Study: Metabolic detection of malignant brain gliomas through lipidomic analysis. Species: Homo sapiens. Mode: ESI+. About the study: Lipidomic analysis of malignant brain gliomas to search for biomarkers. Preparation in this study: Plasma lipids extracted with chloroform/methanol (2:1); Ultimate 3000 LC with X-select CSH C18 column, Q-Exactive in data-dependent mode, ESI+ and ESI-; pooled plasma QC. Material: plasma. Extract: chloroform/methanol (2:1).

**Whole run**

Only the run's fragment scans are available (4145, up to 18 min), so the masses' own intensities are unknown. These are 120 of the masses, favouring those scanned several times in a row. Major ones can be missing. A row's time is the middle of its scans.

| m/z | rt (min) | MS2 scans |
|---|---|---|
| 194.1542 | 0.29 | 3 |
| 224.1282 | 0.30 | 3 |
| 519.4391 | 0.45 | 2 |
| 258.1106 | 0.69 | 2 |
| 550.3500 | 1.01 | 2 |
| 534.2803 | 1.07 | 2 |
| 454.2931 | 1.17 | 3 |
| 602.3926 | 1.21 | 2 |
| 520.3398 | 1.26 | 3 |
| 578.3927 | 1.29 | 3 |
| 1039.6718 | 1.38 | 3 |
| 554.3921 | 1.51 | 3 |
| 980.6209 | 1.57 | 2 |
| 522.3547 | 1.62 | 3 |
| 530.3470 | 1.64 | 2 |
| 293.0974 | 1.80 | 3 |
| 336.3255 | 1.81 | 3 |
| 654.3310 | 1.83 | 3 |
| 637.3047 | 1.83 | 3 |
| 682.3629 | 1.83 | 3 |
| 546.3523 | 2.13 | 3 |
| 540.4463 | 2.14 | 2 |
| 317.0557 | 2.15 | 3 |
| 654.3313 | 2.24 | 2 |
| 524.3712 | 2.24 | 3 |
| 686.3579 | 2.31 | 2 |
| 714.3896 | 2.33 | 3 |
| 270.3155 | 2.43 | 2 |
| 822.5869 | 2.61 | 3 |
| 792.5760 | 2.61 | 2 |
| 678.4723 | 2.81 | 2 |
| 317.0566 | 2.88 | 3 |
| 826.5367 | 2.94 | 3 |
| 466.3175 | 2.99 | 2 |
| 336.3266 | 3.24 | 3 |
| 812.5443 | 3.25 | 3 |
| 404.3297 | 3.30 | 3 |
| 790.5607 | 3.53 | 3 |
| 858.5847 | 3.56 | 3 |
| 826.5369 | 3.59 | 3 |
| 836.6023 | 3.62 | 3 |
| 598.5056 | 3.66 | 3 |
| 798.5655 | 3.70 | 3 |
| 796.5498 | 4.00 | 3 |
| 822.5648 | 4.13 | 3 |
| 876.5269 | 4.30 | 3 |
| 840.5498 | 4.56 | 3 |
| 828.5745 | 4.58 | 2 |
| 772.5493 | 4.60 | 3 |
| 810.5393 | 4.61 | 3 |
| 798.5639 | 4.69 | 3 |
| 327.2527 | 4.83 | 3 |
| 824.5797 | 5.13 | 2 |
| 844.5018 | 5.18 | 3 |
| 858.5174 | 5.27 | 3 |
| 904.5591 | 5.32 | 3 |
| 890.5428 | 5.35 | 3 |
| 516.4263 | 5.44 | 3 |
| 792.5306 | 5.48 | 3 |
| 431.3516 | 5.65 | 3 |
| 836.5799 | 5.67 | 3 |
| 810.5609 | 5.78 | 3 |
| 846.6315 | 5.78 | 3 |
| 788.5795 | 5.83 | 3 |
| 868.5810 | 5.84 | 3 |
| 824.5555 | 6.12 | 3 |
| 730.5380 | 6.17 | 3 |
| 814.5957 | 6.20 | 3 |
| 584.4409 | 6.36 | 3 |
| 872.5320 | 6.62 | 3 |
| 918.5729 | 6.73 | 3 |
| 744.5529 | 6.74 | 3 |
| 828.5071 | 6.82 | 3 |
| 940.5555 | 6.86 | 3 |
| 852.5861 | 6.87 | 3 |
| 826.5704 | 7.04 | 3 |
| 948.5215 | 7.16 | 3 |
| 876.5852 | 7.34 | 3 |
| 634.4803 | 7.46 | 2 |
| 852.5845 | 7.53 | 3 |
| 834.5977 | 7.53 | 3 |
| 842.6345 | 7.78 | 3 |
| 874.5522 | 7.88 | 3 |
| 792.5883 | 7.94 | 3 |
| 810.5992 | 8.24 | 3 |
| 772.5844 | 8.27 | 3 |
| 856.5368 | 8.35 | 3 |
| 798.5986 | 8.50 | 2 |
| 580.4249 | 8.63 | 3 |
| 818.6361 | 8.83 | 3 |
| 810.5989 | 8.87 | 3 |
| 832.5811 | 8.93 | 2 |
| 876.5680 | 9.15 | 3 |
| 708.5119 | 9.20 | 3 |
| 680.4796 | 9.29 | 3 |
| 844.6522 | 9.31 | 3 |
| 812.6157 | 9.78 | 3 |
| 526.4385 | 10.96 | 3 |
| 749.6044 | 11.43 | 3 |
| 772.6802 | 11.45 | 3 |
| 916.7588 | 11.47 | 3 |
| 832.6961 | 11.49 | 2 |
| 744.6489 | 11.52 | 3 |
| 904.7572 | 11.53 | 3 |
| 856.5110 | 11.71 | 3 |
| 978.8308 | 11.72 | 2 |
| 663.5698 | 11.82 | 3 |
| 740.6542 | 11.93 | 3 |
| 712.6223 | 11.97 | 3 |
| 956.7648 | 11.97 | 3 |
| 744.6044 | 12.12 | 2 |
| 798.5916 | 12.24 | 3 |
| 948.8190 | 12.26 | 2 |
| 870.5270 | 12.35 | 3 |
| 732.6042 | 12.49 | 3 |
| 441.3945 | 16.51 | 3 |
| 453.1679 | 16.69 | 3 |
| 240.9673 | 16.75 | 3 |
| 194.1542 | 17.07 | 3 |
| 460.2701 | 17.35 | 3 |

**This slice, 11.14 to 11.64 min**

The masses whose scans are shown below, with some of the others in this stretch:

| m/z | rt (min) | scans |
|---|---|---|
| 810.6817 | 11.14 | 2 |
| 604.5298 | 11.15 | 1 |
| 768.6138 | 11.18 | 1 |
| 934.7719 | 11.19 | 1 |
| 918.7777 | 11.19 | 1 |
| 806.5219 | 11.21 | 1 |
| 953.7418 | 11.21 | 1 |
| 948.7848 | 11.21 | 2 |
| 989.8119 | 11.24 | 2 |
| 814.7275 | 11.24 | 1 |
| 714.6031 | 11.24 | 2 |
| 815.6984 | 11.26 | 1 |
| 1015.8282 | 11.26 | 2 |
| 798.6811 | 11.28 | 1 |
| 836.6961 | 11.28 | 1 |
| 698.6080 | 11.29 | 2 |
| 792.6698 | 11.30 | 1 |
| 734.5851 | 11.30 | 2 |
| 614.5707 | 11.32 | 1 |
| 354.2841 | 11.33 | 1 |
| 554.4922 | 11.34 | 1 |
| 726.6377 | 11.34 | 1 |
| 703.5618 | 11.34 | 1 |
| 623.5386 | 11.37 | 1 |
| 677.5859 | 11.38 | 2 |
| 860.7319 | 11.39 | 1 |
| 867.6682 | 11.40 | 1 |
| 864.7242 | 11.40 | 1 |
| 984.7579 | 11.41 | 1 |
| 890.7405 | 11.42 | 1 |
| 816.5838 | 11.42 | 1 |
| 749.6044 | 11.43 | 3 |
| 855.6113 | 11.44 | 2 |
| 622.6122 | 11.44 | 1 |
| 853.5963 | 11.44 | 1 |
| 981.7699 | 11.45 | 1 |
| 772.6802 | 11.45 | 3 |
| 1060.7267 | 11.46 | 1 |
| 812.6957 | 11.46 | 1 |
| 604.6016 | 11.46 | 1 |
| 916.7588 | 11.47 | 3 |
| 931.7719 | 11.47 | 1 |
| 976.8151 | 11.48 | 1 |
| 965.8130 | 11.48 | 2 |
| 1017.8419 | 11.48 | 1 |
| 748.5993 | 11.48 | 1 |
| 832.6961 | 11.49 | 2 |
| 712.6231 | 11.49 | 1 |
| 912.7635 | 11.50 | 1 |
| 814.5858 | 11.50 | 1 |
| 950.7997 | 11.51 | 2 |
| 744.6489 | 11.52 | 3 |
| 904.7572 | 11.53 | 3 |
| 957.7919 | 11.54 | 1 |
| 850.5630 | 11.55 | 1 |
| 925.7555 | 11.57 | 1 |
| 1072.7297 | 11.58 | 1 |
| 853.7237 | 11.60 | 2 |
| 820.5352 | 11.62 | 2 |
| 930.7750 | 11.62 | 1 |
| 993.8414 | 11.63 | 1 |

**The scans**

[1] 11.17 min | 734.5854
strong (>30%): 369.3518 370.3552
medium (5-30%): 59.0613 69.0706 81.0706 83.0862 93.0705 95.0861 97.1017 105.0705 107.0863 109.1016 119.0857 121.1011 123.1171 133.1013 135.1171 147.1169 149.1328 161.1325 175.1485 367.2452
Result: By mass alone: 161.1325 C12H17+, 149.1328 C11H17+, 147.1169 C11H15+, 135.1171 C10H15+, 133.1013 C10H13+, 123.1171 C9H15+, 121.1011 C9H13+, 119.0857 C9H11+, 109.1016 C8H13+, 107.0863 C8H11+, 105.0705 C8H9+, 97.1017 C7H13+, 95.0861 C7H11+, 93.0705 C7H9+, 83.0862 C6H11+, 81.0706 C6H9+, 69.0706 C5H9+, 59.0613 C2H7N2+.

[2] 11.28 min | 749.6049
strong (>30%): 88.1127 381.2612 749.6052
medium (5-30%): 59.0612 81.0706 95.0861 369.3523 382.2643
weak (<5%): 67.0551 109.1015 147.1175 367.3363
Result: Best ion formula, uncertain: C47H82NaO5+. Another ion of the same compound would help confirm this.

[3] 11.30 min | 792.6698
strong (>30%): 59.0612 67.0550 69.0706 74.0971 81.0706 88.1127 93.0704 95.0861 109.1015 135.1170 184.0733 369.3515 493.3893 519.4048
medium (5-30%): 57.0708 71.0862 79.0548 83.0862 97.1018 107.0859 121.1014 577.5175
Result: By mass alone: 135.1170 C10H15+, 121.1014 C9H13+, 109.1015 C8H13+, 107.0859 C8H11+, 97.1018 C7H13+, 95.0861 C7H11+, 93.0704 C7H9+, 88.1127 C5H14N+, 83.0862 C6H11+, 81.0706 C6H9+, 79.0548 C6H7+, 74.0971 C4H12N+, 71.0862 C5H11+, 69.0706 C5H9+, 67.0550 C5H7+, 59.0612 C2H7N2+, 57.0708 C4H9+.

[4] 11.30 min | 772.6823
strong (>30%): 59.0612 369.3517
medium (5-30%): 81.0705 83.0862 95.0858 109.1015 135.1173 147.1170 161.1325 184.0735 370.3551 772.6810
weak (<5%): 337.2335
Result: By mass alone: 161.1325 C12H17+, 147.1170 C11H15+, 135.1173 C10H15+, 109.1015 C8H13+, 95.0858 C7H11+, 83.0862 C6H11+, 81.0705 C6H9+, 59.0612 C2H7N2+.

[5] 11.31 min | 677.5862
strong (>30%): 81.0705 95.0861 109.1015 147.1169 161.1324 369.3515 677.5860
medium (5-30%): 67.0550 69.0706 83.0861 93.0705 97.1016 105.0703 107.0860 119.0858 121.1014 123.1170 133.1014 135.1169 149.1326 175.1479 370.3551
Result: Best ion formula, uncertain: C46H77O3+. (p = 0.58).
Chance of each structure for C46H76O3 [M+H]+: CCCCCCc1oc(CCCCCCC(=O)OC2CCC3(C)C(=CCC4C3CCC3(C)C(C(C)CCCC(C)C)CCC43)C2)c(C)c1C (0.11); CCCCc1oc(CCCCCCCCC(=O)OC2CCC3(C)C(=CCC4C3CCC3(C)C(C(C)CCCC(C)C)CCC43)C2)c(C)c1C (0.05); other (0.84)
Assigned peaks: m/z 677.5860 C46H77O3+ precursor; m/z 369.3515 C27H45+; m/z 175.1479 C13H19+; m/z 161.1324 C12H17+; m/z 149.1326 C11H17+; m/z 147.1169 C11H15+; m/z 135.1169 C10H15+; m/z 133.1014 C10H13+; m/z 123.1170 C9H15+; m/z 121.1014 C9H13+; m/z 119.0858 C9H11+; m/z 109.1015 C8H13+; m/z 107.0860 C8H11+; m/z 105.0703 C8H9+; m/z 97.1016 C7H13+; m/z 95.0861 C7H11+; m/z 93.0705 C7H9+; m/z 83.0861 C6H11+; m/z 81.0705 C6H9+; m/z 69.0706 C5H9+; m/z 67.0550 C5H7+

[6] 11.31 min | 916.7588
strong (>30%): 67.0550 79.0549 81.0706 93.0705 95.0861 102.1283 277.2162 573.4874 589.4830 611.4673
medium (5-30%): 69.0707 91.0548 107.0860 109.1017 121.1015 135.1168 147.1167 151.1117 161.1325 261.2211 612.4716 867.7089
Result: The ion is C56H102NO8+. (p = 0.92). Likely class: Glycerolipids.
Assigned peaks: m/z 867.7089 C55H95O7+; m/z 589.4830 C37H65O5+; m/z 573.4874 C37H65O4+; m/z 277.2162 C18H29O2+; m/z 261.2211 C18H29O+; m/z 161.1325 C12H17+; m/z 151.1117 C10H15O+; m/z 147.1167 C11H15+; m/z 135.1168 C10H15+; m/z 121.1015 C9H13+; m/z 109.1017 C8H13+; m/z 107.0860 C8H11+; m/z 95.0861 C7H11+; m/z 93.0705 C7H9+; m/z 91.0548 C7H7+; m/z 81.0706 C6H9+; m/z 79.0549 C6H7+; m/z 69.0707 C5H9+; m/z 67.0550 C5H7+

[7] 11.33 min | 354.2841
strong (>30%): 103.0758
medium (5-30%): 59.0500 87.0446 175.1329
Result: Ion C17H40NO6+, likely [M+NH4]+ of C17H36O6; structure open. (p = 0.95). Likely class: Organooxygen compounds.
Chance of each structure for C17H36O6 [M+NH4]+: CCCCOCCOCCOCOCCOCCOCCCC (0.42); other (0.58)
Assigned peaks: m/z 175.1329 C9H19O3+; m/z 103.0758 C5H11O2+; m/z 87.0446 C4H7O2+; m/z 59.0500 C3H7O+

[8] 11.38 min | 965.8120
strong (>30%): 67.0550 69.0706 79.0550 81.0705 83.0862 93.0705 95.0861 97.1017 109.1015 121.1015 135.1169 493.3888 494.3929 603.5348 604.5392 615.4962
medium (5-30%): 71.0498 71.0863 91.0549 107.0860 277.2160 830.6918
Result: By mass alone: 135.1169 C10H15+, 121.1015 C9H13+, 109.1015 C8H13+, 107.0860 C8H11+, 97.1017 C7H13+, 95.0861 C7H11+, 93.0705 C7H9+, 91.0549 C7H7+, 83.0862 C6H11+, 81.0705 C6H9+, 79.0550 C6H7+, 71.0863 C5H11+, 71.0498 C4H7O+, 69.0706 C5H9+, 67.0550 C5H7+. Often a marker: 91.0549 (benzyl or tropylium); isomers are possible.

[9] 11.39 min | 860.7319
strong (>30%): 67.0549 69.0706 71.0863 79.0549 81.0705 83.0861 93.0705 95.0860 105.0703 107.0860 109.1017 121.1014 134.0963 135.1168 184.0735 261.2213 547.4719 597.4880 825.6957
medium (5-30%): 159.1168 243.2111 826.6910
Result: Neutral losses: H2O + NH3 to 825.6957. By mass alone: 159.1168 C12H15+, 135.1168 C10H15+, 134.0963 C9H12N+, 121.1014 C9H13+, 109.1017 C8H13+, 107.0860 C8H11+, 105.0703 C8H9+, 95.0860 C7H11+, 93.0705 C7H9+, 83.0861 C6H11+, 81.0705 C6H9+, 79.0549 C6H7+, 71.0863 C5H11+, 69.0706 C5H9+, 67.0549 C5H7+.

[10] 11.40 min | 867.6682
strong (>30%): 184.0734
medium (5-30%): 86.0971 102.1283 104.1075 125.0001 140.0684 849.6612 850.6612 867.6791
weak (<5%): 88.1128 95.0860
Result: Neutral losses: H2O to 849.6612. By mass alone: 104.1075 C5H14NO+, 102.1283 C6H16N+, 86.0971 C5H12N+.

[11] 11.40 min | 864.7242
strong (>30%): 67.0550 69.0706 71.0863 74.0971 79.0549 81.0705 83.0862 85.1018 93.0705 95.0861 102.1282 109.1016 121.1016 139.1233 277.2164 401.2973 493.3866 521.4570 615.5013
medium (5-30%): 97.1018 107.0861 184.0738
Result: By mass alone: 139.1233 C8H15N2+, 121.1016 C9H13+, 109.1016 C8H13+, 107.0861 C8H11+, 102.1282 C6H16N+, 97.1018 C7H13+, 95.0861 C7H11+, 93.0705 C7H9+, 85.1018 C6H13+, 83.0862 C6H11+, 81.0705 C6H9+, 79.0549 C6H7+, 74.0971 C4H12N+, 71.0863 C5H11+, 69.0706 C5H9+, 67.0550 C5H7+.

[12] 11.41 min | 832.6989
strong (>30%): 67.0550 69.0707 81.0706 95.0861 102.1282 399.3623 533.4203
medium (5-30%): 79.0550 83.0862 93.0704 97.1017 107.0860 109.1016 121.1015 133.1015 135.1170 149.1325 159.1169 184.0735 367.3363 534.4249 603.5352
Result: The ion is C51H94NO7+. (p = 0.93). Likely class: Glycerolipids.
Assigned peaks: m/z 603.5352 C39H71O4+; m/z 533.4203 C33H57O5+; m/z 399.3623 C28H47O+; m/z 367.3363 C27H43+; m/z 159.1169 C12H15+; m/z 149.1325 C11H17+; m/z 135.1170 C10H15+; m/z 133.1015 C10H13+; m/z 121.1015 C9H13+; m/z 109.1016 C8H13+; m/z 107.0860 C8H11+; m/z 97.1017 C7H13+; m/z 95.0861 C7H11+; m/z 93.0704 C7H9+; m/z 83.0862 C6H11+; m/z 81.0706 C6H9+; m/z 79.0550 C6H7+; m/z 69.0707 C5H9+; m/z 67.0550 C5H7+

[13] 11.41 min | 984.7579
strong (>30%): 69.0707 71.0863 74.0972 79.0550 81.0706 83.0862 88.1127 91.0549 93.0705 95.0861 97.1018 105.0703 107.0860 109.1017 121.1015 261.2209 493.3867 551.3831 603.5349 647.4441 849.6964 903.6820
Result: By mass alone: 121.1015 C9H13+, 109.1017 C8H13+, 107.0860 C8H11+, 105.0703 C8H9+, 97.1018 C7H13+, 95.0861 C7H11+, 93.0705 C7H9+, 91.0549 C7H7+, 88.1127 C5H14N+, 83.0862 C6H11+, 81.0706 C6H9+, 79.0550 C6H7+, 74.0972 C4H12N+, 71.0863 C5H11+, 69.0707 C5H9+. Often a marker: 91.0549 (benzyl or tropylium); isomers are possible.

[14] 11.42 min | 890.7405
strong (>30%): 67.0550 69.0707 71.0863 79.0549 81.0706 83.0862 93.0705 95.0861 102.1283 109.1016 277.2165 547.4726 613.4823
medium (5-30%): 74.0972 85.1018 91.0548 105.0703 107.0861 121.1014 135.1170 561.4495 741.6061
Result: By mass alone: 135.1170 C10H15+, 121.1014 C9H13+, 109.1016 C8H13+, 107.0861 C8H11+, 105.0703 C8H9+, 102.1283 C6H16N+, 95.0861 C7H11+, 93.0705 C7H9+, 91.0548 C7H7+, 85.1018 C6H13+, 83.0862 C6H11+, 81.0706 C6H9+, 79.0549 C6H7+, 74.0972 C4H12N+, 71.0863 C5H11+, 69.0707 C5H9+, 67.0550 C5H7+. Often a marker: 91.0548 (benzyl or tropylium); isomers are possible.

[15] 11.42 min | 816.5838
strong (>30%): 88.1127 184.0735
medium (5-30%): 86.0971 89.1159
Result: By mass alone: 88.1127 C5H14N+, 86.0971 C5H12N+.

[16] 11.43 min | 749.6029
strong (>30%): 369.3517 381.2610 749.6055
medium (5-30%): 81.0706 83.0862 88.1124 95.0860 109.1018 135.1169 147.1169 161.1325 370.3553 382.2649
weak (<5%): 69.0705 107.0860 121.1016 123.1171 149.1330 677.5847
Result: Best ion formula, uncertain: C47H82NaO5+. Another ion of the same compound would help confirm this. (p = 0.72).
Assigned peaks: m/z 749.6055 C47H82NaO5+ precursor; m/z 677.5847 C44H78NaO3+ (C3H4O2 lost); m/z 161.1325 C12H17+; m/z 149.1330 C11H17+; m/z 147.1169 C11H15+; m/z 135.1169 C10H15+; m/z 123.1171 C9H15+; m/z 121.1016 C9H13+; m/z 109.1018 C8H13+; m/z 107.0860 C8H11+; m/z 95.0860 C7H11+; m/z 83.0862 C6H11+; m/z 81.0706 C6H9+; m/z 69.0705 C5H9+

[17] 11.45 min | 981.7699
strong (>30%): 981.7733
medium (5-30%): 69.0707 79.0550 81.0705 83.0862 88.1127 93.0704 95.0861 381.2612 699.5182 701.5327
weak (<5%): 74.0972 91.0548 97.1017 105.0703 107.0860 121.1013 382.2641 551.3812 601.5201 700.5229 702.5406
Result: By mass alone: 121.1013 C9H13+, 107.0860 C8H11+, 105.0703 C8H9+, 97.1017 C7H13+, 95.0861 C7H11+, 93.0704 C7H9+, 91.0548 C7H7+, 88.1127 C5H14N+, 83.0862 C6H11+, 81.0705 C6H9+, 79.0550 C6H7+, 74.0972 C4H12N+, 69.0707 C5H9+. Often a marker: 91.0548 (benzyl or tropylium); isomers are possible.

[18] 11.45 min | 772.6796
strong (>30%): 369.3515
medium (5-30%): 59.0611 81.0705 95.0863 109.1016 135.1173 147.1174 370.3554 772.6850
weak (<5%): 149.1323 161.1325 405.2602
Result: By mass alone: 147.1174 C11H15+, 135.1173 C10H15+, 109.1016 C8H13+, 95.0863 C7H11+, 81.0705 C6H9+, 59.0611 C2H7N2+.

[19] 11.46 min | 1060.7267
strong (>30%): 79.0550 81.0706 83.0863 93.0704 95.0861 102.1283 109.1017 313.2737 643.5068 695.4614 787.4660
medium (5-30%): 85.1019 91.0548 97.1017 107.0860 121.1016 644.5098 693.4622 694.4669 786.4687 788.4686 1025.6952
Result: Neutral losses: H2O + NH3 to 1025.6952. By mass alone: 121.1016 C9H13+, 109.1017 C8H13+, 107.0860 C8H11+, 102.1283 C6H16N+, 97.1017 C7H13+, 95.0861 C7H11+, 93.0704 C7H9+, 91.0548 C7H7+, 85.1019 C6H13+, 83.0863 C6H11+, 81.0706 C6H9+, 79.0550 C6H7+. Often a marker: 91.0548 (benzyl or tropylium); isomers are possible.

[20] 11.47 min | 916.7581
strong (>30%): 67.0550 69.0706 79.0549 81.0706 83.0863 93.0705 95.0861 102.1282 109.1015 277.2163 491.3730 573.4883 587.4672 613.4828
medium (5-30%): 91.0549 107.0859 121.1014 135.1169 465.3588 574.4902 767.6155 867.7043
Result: Best ion formula, uncertain: C56H102NO8+. (p = 0.78).
Assigned peaks: m/z 613.4828 C39H65O5+; m/z 587.4672 C37H63O5+; m/z 573.4883 C37H65O4+; m/z 491.3730 C30H51O5+; m/z 465.3588 C28H49O5+; m/z 277.2163 C18H29O2+; m/z 135.1169 C10H15+; m/z 121.1014 C9H13+; m/z 109.1015 C8H13+; m/z 107.0859 C8H11+; m/z 95.0861 C7H11+; m/z 93.0705 C7H9+; m/z 91.0549 C7H7+; m/z 83.0863 C6H11+; m/z 81.0706 C6H9+; m/z 79.0549 C6H7+; m/z 69.0706 C5H9+; m/z 67.0550 C5H7+

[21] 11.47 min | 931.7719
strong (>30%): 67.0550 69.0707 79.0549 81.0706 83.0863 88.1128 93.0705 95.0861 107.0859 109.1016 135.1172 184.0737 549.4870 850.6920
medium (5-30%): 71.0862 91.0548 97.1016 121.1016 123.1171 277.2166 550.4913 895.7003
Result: By mass alone: 135.1172 C10H15+, 123.1171 C9H15+, 121.1016 C9H13+, 109.1016 C8H13+, 107.0859 C8H11+, 97.1016 C7H13+, 95.0861 C7H11+, 93.0705 C7H9+, 91.0548 C7H7+, 88.1128 C5H14N+, 83.0863 C6H11+, 81.0706 C6H9+, 79.0549 C6H7+, 71.0862 C5H11+, 69.0707 C5H9+, 67.0550 C5H7+. Often a marker: 91.0548 (benzyl or tropylium); isomers are possible.

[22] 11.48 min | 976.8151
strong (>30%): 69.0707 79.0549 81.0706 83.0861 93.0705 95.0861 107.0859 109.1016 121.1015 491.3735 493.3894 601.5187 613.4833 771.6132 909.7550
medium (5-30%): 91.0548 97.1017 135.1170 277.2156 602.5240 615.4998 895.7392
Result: By mass alone: 135.1170 C10H15+, 121.1015 C9H13+, 109.1016 C8H13+, 107.0859 C8H11+, 97.1017 C7H13+, 95.0861 C7H11+, 93.0705 C7H9+, 91.0548 C7H7+, 83.0861 C6H11+, 81.0706 C6H9+, 79.0549 C6H7+, 69.0707 C5H9+. Often a marker: 91.0548 (benzyl or tropylium); isomers are possible.

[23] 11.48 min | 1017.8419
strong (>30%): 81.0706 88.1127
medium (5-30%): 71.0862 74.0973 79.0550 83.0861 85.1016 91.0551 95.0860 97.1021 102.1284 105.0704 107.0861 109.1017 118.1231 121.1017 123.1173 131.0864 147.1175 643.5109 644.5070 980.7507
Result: By mass alone: 147.1175 C11H15+, 131.0864 C10H11+, 123.1173 C9H15+, 121.1017 C9H13+, 118.1231 C6H16NO+, 109.1017 C8H13+, 107.0861 C8H11+, 105.0704 C8H9+, 102.1284 C6H16N+, 97.1021 C7H13+, 95.0860 C7H11+, 91.0551 C7H7+, 88.1127 C5H14N+, 85.1016 C6H13+, 83.0861 C6H11+, 81.0706 C6H9+, 79.0550 C6H7+, 74.0973 C4H12N+, 71.0862 C5H11+.

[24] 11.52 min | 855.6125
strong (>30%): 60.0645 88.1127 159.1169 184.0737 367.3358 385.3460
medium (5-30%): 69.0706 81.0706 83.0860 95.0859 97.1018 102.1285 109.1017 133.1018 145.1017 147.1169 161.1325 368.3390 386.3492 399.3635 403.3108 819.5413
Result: By mass alone: 161.1325 C12H17+, 159.1169 C12H15+, 147.1169 C11H15+, 145.1017 C11H13+, 133.1018 C10H13+, 109.1017 C8H13+, 102.1285 C6H16N+, 97.1018 C7H13+, 95.0859 C7H11+, 88.1127 C5H14N+, 83.0860 C6H11+, 81.0706 C6H9+, 69.0706 C5H9+.

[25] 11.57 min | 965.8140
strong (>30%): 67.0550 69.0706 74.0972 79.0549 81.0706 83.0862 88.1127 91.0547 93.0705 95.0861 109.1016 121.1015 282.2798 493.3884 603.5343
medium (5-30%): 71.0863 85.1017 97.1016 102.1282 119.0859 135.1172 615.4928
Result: By mass alone: 135.1172 C10H15+, 121.1015 C9H13+, 119.0859 C9H11+, 109.1016 C8H13+, 102.1282 C6H16N+, 97.1016 C7H13+, 95.0861 C7H11+, 93.0705 C7H9+, 91.0547 C7H7+, 88.1127 C5H14N+, 85.1017 C6H13+, 83.0862 C6H11+, 81.0706 C6H9+, 79.0549 C6H7+, 74.0972 C4H12N+, 71.0863 C5H11+, 69.0706 C5H9+, 67.0550 C5H7+. Often a marker: 91.0547 (benzyl or tropylium); isomers are possible.

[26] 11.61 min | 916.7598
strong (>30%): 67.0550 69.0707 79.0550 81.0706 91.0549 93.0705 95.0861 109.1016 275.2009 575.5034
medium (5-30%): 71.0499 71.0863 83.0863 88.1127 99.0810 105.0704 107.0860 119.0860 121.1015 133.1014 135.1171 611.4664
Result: Best ion formula, uncertain: C56H102NO8+. This scan alone may not settle the call. (p = 0.73).
Assigned peaks: m/z 575.5034 C37H67O4+; m/z 275.2009 C18H27O2+; m/z 135.1171 C10H15+; m/z 133.1014 C10H13+; m/z 121.1015 C9H13+; m/z 119.0860 C9H11+; m/z 109.1016 C8H13+; m/z 107.0860 C8H11+; m/z 105.0704 C8H9+; m/z 99.0810 C6H11O+; m/z 95.0861 C7H11+; m/z 93.0705 C7H9+; m/z 91.0549 C7H7+; m/z 83.0863 C6H11+; m/z 81.0706 C6H9+; m/z 79.0550 C6H7+; m/z 71.0863 C5H11+; m/z 71.0499 C4H7O+; m/z 69.0707 C5H9+; m/z 67.0550 C5H7+

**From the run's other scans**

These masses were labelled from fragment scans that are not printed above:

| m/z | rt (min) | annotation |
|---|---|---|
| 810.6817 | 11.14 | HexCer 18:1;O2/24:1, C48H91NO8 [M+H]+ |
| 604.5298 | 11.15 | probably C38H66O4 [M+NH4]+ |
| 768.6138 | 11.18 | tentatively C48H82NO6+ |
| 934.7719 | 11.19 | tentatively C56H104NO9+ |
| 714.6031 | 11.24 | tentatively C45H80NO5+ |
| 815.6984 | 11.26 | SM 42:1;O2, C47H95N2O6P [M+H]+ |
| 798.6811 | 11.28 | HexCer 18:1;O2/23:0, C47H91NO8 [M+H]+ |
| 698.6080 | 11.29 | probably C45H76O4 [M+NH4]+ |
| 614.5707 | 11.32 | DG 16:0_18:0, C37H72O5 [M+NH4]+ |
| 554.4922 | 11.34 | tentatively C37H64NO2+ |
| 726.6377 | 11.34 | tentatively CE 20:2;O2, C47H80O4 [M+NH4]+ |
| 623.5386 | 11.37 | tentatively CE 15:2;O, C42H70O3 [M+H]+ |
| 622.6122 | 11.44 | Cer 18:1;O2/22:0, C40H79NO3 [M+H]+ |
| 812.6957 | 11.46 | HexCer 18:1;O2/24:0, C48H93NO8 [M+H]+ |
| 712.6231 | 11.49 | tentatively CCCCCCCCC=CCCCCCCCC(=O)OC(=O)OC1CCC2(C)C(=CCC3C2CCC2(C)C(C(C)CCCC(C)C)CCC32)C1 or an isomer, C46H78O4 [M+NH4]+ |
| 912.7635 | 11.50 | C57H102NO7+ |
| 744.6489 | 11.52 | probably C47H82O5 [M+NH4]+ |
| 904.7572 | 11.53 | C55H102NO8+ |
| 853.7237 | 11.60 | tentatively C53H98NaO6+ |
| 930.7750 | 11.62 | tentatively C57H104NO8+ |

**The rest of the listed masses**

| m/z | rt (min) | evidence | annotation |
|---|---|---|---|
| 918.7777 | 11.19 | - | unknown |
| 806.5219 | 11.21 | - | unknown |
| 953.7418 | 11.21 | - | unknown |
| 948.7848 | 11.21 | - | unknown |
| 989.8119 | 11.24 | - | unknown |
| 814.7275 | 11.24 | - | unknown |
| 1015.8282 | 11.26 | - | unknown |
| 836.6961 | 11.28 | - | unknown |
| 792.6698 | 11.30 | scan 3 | unknown |
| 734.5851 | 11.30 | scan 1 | unknown |
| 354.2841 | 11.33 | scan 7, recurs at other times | probably C17H36O6 [M+NH4]+ (perhaps background, or a peak's tail) |
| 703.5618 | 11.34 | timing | probably [M+Na]+ of the molecule that gives 698.6080 (C45H76O4) |
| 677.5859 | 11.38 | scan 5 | tentatively C46H77O3+ |
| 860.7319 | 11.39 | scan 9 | unknown |
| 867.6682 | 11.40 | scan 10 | unknown |
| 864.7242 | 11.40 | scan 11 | unknown |
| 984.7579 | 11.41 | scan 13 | unknown |
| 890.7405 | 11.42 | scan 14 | unknown |
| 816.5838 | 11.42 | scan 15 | unknown |
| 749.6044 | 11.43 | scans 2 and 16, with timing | probably [M+Na]+ of the molecule that gives 744.6489 (C47H82O5) |
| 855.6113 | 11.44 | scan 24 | unknown |
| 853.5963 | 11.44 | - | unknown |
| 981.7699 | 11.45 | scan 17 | unknown |
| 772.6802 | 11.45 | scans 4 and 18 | unknown |
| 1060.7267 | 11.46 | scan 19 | unknown |
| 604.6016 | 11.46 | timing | probably [M+H-H2O]+ of the molecule that gives 622.6122 (Cer 18:1;O2/22:0) |
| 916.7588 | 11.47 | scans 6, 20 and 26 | C56H102NO8+ |
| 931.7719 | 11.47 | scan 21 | unknown |
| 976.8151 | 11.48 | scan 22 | unknown |
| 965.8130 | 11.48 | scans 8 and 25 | unknown |
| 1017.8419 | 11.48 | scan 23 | unknown |
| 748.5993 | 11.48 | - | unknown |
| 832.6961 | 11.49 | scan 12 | C51H94NO7+ |
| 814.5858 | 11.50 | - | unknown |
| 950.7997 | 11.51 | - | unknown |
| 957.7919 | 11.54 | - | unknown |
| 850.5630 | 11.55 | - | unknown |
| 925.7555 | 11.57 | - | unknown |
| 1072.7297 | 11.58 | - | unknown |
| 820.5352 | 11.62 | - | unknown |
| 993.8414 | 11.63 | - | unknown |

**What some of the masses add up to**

- At 11.29 min, 2 masses probably come from one molecule, C45H76O4: 698.6080 [M+NH4]+ and 703.5618 [M+Na]+.
- At 11.44 min, 2 masses probably come from one molecule, Cer 18:1;O2/22:0 (C40H79NO3): 622.6122 [M+H]+ and 604.6016 [M+H-H2O]+.
- At 11.52 min, 2 masses probably come from one molecule, C47H82O5: 744.6489 [M+NH4]+ and 749.6044 [M+Na]+.